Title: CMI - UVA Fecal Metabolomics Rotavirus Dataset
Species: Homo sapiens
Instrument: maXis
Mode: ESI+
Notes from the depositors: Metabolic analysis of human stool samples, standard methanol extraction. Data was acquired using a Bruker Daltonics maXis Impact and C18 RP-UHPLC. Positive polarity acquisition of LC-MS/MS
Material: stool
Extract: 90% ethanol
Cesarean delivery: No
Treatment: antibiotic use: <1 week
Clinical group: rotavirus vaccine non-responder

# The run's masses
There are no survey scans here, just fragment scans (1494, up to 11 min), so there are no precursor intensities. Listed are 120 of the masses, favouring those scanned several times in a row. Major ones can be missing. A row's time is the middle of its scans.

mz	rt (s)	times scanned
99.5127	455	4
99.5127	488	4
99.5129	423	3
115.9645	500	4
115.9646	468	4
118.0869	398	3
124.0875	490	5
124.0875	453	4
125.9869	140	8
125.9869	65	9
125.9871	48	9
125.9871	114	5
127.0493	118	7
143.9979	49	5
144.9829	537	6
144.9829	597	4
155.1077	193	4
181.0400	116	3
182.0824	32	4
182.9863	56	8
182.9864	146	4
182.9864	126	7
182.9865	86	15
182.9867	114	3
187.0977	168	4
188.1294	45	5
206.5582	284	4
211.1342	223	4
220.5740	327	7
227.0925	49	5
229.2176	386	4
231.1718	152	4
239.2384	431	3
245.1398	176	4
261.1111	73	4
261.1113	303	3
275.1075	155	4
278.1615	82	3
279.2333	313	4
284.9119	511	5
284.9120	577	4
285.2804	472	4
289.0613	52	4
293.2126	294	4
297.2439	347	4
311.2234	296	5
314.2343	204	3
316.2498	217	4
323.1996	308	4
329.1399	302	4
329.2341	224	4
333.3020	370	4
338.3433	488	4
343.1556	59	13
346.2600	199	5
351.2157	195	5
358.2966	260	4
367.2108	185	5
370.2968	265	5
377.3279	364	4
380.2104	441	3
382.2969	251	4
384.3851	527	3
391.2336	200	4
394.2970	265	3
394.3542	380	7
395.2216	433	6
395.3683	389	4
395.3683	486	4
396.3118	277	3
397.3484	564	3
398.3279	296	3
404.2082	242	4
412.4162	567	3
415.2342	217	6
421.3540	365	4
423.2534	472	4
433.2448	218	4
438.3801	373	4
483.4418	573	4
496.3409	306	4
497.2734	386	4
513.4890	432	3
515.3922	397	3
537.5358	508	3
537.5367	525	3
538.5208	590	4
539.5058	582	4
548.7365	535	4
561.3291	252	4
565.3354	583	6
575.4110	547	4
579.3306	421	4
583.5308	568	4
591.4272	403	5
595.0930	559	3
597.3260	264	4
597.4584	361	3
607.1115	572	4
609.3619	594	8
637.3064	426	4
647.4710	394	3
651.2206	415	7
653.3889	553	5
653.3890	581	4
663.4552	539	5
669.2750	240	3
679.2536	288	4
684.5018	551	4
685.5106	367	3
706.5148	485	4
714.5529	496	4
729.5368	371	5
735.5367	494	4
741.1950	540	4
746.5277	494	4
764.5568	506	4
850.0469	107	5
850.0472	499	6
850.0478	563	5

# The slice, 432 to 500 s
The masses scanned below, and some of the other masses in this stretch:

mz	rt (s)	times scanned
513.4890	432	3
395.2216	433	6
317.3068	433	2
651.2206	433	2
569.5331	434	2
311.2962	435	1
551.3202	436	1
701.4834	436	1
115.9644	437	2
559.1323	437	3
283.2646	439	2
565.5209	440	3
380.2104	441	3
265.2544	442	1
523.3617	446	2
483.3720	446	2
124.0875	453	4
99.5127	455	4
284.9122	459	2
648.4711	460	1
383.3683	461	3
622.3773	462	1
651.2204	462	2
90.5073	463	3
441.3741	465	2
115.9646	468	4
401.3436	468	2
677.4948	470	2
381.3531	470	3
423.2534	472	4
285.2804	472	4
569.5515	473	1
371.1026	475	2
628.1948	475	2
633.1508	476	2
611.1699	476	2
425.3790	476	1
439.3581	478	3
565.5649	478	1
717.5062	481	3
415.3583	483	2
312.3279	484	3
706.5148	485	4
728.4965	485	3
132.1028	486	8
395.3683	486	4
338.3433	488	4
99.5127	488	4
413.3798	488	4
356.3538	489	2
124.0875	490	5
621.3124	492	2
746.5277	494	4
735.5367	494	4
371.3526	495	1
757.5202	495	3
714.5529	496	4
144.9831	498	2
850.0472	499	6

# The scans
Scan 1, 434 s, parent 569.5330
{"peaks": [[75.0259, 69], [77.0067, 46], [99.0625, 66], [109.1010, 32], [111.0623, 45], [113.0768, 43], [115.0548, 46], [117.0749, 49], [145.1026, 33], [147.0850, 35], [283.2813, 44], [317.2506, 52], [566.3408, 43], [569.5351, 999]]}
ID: Small ions: 145.1026 C11H13+, 115.0548 C9H7+, 109.1010 C8H13+.

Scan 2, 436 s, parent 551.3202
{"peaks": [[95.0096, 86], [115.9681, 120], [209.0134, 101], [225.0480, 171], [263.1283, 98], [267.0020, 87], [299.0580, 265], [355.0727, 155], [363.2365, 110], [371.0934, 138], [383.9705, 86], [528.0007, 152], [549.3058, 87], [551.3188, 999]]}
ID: No confident match or formula.

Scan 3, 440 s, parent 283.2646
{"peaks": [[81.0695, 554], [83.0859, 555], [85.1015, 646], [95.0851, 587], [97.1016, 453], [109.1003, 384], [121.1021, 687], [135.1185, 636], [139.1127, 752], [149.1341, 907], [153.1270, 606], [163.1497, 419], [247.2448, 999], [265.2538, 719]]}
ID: Composition C18H35O2+; not identified further. Possibly formed in the source. Estimated probability 1.00.
Peak assignments:
  m/z 81.0695 C6H9+
  m/z 83.0859 C6H11+
  m/z 85.1015 C6H13+
  m/z 95.0851 C7H11+
  m/z 97.1016 C7H13+
  m/z 121.1021 C9H13+
  m/z 139.1127 C9H15O+
  m/z 149.1341 C11H17+
  m/z 265.2538 C18H33O+ (loss of H2O)

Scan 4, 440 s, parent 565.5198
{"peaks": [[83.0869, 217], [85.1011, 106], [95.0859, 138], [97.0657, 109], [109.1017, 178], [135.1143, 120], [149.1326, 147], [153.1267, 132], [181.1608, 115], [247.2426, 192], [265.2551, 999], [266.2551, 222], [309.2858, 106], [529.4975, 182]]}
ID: Best ion formula, uncertain: C36H69O4+. Estimated probability 0.87.
Peak assignments:
  m/z 83.0869 C6H11+
  m/z 85.1011 C6H13+
  m/z 95.0859 C7H11+
  m/z 97.0657 C6H9O+
  m/z 109.1017 C8H13+
  m/z 149.1326 C11H17+
  m/z 247.2426 C18H31+
  m/z 265.2551 C18H33O+
  m/z 529.4975 C36H65O2+ (loss of 2 H2O)

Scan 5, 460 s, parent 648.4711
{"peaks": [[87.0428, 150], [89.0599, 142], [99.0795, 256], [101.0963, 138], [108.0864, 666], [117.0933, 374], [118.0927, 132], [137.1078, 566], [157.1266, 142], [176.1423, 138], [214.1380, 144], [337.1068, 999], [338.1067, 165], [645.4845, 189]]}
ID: Small ions: 137.1078 C8H13N2+, 89.0599 C4H9O2+.

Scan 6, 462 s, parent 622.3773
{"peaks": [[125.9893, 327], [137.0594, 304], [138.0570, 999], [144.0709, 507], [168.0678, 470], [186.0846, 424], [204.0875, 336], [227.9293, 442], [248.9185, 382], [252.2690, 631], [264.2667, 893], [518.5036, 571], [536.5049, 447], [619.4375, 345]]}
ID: Unassigned.

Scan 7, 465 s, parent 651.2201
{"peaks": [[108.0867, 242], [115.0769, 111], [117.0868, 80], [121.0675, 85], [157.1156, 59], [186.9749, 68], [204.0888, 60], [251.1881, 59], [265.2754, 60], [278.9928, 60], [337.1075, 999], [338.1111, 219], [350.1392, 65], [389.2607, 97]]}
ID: Best ion formula, uncertain: C36H36NaO10+. This scan alone may not settle the call. Estimated probability 0.80.

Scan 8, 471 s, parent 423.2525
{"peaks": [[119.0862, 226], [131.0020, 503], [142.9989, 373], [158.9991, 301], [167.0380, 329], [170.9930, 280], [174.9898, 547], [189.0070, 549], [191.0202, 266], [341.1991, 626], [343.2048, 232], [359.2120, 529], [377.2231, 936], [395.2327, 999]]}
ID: Small ions: 142.9989 C5H3O5+, 119.0862 C9H11+.

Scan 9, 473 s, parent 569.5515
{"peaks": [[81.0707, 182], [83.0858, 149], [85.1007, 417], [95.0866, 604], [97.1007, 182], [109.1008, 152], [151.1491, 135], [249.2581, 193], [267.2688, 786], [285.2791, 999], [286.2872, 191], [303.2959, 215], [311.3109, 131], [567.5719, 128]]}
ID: Best ion formula, uncertain: C36H73O4+. Estimated probability 0.83.
Peak assignments:
  m/z 81.0707 C6H9+
  m/z 83.0858 C6H11+
  m/z 85.1007 C6H13+
  m/z 95.0866 C7H11+
  m/z 97.1007 C7H13+
  m/z 109.1008 C8H13+
  m/z 151.1491 C11H19+
  m/z 249.2581 C18H33+
  m/z 267.2688 C18H35O+
  m/z 285.2791 C18H37O2+

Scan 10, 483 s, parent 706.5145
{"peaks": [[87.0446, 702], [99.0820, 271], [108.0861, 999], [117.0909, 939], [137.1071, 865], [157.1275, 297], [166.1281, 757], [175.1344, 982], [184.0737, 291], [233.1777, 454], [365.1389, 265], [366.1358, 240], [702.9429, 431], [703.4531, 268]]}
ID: Small ions: 87.0446 C4H7O2+.

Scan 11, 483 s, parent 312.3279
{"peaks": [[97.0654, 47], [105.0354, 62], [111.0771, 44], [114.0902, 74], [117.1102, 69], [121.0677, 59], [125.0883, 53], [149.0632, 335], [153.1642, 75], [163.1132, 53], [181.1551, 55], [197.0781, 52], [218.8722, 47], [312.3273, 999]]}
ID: Best ion formula, uncertain: C20H42NO+. The call may need more than this one scan.

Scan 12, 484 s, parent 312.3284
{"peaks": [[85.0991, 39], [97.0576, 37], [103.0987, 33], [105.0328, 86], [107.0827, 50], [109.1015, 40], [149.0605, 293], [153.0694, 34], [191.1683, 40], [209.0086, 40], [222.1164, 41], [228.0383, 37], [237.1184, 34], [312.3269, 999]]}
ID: Best ion formula, uncertain: C20H42NO+. The call may need more than this one scan.

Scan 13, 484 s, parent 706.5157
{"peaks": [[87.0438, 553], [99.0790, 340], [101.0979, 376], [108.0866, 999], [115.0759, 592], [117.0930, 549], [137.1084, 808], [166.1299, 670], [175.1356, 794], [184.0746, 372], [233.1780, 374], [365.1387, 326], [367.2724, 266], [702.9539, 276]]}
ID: Small ions: 137.1084 C8H13N2+, 87.0438 C4H7O2+.

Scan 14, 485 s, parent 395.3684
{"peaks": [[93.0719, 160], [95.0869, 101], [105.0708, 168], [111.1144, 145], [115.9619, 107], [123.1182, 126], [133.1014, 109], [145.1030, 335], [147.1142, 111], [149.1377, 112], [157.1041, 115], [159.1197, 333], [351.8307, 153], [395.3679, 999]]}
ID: Best ion formula, uncertain: C29H47+.

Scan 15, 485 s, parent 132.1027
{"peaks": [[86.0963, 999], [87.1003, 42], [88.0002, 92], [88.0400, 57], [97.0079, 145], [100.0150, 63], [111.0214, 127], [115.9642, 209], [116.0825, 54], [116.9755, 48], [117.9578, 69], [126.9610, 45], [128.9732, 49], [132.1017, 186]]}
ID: [M+H]+ of C6H13NO2; a weak lead is Leucine, CC(C)CC(N)C(=O)O or something close to it. Estimated probability 0.51. Likely class: Carboxylic acids and derivatives.
Peak assignments:
  m/z 86.0963 C5H12N+ (loss of CH2O2)
  m/z 88.0400 C3H6NO2+ (loss of C3H8)
  m/z 132.1017 C6H14NO2+ precursor

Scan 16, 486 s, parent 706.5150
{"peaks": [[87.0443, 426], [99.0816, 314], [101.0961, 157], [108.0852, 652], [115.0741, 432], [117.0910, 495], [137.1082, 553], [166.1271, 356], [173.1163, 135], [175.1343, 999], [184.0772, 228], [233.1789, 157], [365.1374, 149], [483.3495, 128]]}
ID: Small ions: 137.1082 C8H13N2+, 99.0816 C6H11O+, 87.0443 C4H7O2+.

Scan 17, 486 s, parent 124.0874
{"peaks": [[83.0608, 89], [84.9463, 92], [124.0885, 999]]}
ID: Composition C6H10N3+; not identified further. This scan alone may not settle the call.

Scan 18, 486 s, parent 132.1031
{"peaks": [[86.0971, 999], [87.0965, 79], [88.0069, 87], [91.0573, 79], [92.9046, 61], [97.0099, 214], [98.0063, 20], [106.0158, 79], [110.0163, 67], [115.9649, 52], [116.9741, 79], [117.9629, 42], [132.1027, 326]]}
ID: [M+H]+ of C6H13NO2; a weak lead is Leucine, CC(C)CC(N)C(=O)O or something close to it. Estimated probability 0.51.
Peak assignments:
  m/z 86.0971 C5H12N+ (loss of CH2O2)
  m/z 132.1027 C6H14NO2+ precursor

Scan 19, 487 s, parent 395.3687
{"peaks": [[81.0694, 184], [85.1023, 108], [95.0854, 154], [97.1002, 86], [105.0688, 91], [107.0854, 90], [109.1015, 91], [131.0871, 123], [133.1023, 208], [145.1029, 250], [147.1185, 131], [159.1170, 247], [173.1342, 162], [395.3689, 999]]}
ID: Best ion formula, uncertain: C29H47+. Estimated probability 0.88.
Chance of each structure:
  0.19 Ikshusterol, CCC(CCC(C)C1CCC2C3C(O)C=C4CC(O)CCC4(C)C3CCC12C)C(C)C as [M+H-2H2O]+
  0.04 Stigmast-4-ene-3,6-diol, CCC(CCC(C)C1CCC2C3CC(O)C4=CC(O)CCC4(C)C3CCC12C)C(C)C as [M+H-2H2O]+
  0.04 CCC(CCC(C)C1CCC2C3C=CC4=CC=CCC4(C)C3CCC12C)C(C)C as [M+H]+
  0.73 none of these
Peak assignments:
  m/z 81.0694 C6H9+
  m/z 85.1023 C6H13+
  m/z 95.0854 C7H11+
  m/z 107.0854 C8H11+
  m/z 109.1015 C8H13+
  m/z 131.0871 C10H11+
  m/z 133.1023 C10H13+
  m/z 159.1170 C12H15+
  m/z 173.1342 C13H17+
  m/z 395.3689 C29H47+ precursor

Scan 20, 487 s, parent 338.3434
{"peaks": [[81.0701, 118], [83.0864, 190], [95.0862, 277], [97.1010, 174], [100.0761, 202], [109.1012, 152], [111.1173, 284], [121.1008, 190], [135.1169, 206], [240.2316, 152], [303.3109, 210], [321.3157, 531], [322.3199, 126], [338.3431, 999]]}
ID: Probably FA 22:1 amide, C22H43NO, as [M+H]+. Estimated probability 0.77.
Peak assignments:
  m/z 81.0701 C6H9+
  m/z 83.0864 C6H11+
  m/z 95.0862 C7H11+
  m/z 97.1010 C7H13+
  m/z 100.0761 C5H10NO+
  m/z 109.1012 C8H13+
  m/z 111.1173 C8H15+
  m/z 121.1008 C9H13+
  m/z 135.1169 C10H15+
  m/z 321.3157 C22H41O+ (loss of NH3)
  m/z 338.3431 C22H44NO+ precursor

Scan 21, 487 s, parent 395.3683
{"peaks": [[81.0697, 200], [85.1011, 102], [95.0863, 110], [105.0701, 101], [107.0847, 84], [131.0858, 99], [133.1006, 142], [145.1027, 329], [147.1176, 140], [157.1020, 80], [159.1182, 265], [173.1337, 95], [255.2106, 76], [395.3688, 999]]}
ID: Best ion formula, uncertain: C29H47+. Estimated probability 0.88. Likely class: Steroids and steroid derivatives.
Chance of each structure:
  0.19 Ikshusterol, CCC(CCC(C)C1CCC2C3C(O)C=C4CC(O)CCC4(C)C3CCC12C)C(C)C as [M+H-2H2O]+
  0.04 Stigmast-4-ene-3,6-diol, CCC(CCC(C)C1CCC2C3CC(O)C4=CC(O)CCC4(C)C3CCC12C)C(C)C as [M+H-2H2O]+
  0.04 CCC(CCC(C)C1CCC2C3C=CC4=CC=CCC4(C)C3CCC12C)C(C)C as [M+H]+
  0.73 none of these
Peak assignments:
  m/z 81.0697 C6H9+
  m/z 85.1011 C6H13+
  m/z 95.0863 C7H11+
  m/z 105.0701 C8H9+
  m/z 131.0858 C10H11+
  m/z 145.1027 C11H13+
  m/z 147.1176 C11H15+
  m/z 157.1020 C12H13+
  m/z 159.1182 C12H15+
  m/z 173.1337 C13H17+
  m/z 255.2106 C19H27+
  m/z 395.3688 C29H47+ precursor

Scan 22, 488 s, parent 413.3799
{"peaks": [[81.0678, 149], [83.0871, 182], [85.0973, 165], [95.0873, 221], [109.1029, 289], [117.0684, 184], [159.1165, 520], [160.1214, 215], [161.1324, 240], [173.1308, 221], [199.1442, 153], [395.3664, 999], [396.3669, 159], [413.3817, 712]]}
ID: Composition C29H49O+; not identified further.

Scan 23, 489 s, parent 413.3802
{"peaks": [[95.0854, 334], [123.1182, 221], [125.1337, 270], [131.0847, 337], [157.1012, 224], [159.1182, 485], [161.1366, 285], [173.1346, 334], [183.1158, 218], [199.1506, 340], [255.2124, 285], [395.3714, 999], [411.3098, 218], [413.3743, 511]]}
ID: Small ions: 159.1182 C12H15+, 157.1012 C12H13+, 125.1337 C9H17+, 123.1182 C9H15+, 95.0854 C7H11+.

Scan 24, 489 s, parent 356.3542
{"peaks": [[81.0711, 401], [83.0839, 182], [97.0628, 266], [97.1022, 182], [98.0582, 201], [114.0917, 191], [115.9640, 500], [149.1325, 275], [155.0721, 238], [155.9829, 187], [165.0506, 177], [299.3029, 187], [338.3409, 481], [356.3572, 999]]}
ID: Small ions: 149.1325 C11H17+, 97.1022 C7H13+, 81.0711 C6H9+.

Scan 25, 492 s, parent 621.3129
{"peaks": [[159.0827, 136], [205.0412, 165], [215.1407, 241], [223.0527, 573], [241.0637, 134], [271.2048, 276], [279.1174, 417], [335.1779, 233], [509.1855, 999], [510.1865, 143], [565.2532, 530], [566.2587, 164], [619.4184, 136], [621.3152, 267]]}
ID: Ion C33H51O7P2+, likely [M+H]+ of C33H50O7P2; structure open. Estimated probability 0.90.
Chance of each structure for C33H50O7P2 [M+H]+:
  0.10 CC(C)(C)c1ccc(OP2OCC3(CO2)COP(=O)(Oc2ccc(C(C)(C)C)cc2C(C)(C)C)OC3)c(C(C)(C)C)c1
  0.90 none of these
Peak assignments:
  m/z 223.0527 C11H12O3P+
  m/z 241.0637 C11H14O4P+
  m/z 509.1855 C25H35O7P2+
  m/z 565.2532 C29H43O7P2+ (loss of C4H8)
  m/z 621.3152 C33H51O7P2+ precursor

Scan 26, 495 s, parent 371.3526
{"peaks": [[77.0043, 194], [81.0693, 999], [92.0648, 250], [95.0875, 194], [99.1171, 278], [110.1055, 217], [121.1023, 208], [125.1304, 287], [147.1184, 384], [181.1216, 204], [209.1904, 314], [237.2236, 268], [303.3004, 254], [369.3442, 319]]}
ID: Composition C23H47O3+; not identified further. This scan alone may not settle the call. Some main peaks are unassigned, so the spectrum may be mixed.

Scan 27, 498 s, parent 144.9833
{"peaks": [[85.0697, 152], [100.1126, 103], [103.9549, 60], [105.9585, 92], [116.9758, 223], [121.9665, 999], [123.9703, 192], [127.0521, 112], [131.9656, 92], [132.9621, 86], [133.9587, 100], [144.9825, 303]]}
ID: Best ion formula, uncertain: C5H2N2NaS+. Some main peaks are unassigned, so the spectrum may be mixed.

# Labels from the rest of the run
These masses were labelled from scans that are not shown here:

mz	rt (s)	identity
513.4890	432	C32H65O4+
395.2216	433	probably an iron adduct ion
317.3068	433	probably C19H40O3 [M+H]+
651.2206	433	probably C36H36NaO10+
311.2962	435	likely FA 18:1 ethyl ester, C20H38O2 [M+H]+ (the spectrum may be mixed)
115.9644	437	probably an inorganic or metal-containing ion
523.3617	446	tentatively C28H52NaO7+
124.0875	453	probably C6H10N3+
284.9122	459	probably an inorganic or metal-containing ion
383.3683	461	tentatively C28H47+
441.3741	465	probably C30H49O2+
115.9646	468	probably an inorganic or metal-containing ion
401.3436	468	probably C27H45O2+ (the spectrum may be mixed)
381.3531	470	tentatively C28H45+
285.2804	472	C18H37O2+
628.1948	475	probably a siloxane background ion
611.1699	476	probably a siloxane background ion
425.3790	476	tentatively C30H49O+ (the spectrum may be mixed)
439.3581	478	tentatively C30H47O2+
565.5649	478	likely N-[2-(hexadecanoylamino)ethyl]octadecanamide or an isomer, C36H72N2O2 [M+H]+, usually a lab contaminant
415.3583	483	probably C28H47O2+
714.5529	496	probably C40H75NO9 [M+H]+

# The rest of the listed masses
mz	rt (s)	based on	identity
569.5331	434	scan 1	unknown
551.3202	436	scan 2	unknown
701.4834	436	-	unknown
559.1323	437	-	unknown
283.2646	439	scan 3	C18H35O2+
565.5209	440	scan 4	tentatively C36H69O4+
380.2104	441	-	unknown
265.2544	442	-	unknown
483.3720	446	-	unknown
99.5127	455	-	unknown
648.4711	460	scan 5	unknown
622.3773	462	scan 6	unknown
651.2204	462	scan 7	tentatively C36H36NaO10+
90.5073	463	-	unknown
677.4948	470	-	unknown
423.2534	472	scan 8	unknown
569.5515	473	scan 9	tentatively C36H73O4+
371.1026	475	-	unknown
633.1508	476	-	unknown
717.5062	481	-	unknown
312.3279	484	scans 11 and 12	tentatively C20H42NO+
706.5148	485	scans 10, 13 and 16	unknown
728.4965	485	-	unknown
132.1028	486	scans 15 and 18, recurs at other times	tentatively Leucine or an isomer, C6H13NO2 [M+H]+ (perhaps background, or a peak's tail)
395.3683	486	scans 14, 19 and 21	tentatively C29H47+
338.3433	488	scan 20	likely FA 22:1 amide, C22H43NO [M+H]+, usually a lab contaminant
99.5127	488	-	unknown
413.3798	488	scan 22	probably C29H49O+
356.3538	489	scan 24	unknown
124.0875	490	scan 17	probably C6H10N3+
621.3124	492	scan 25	probably C33H50O7P2 [M+H]+
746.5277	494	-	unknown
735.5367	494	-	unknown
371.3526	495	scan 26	probably C23H47O3+ (the spectrum may be mixed)
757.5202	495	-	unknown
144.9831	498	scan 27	tentatively C5H2N2NaS+ (the spectrum may be mixed)
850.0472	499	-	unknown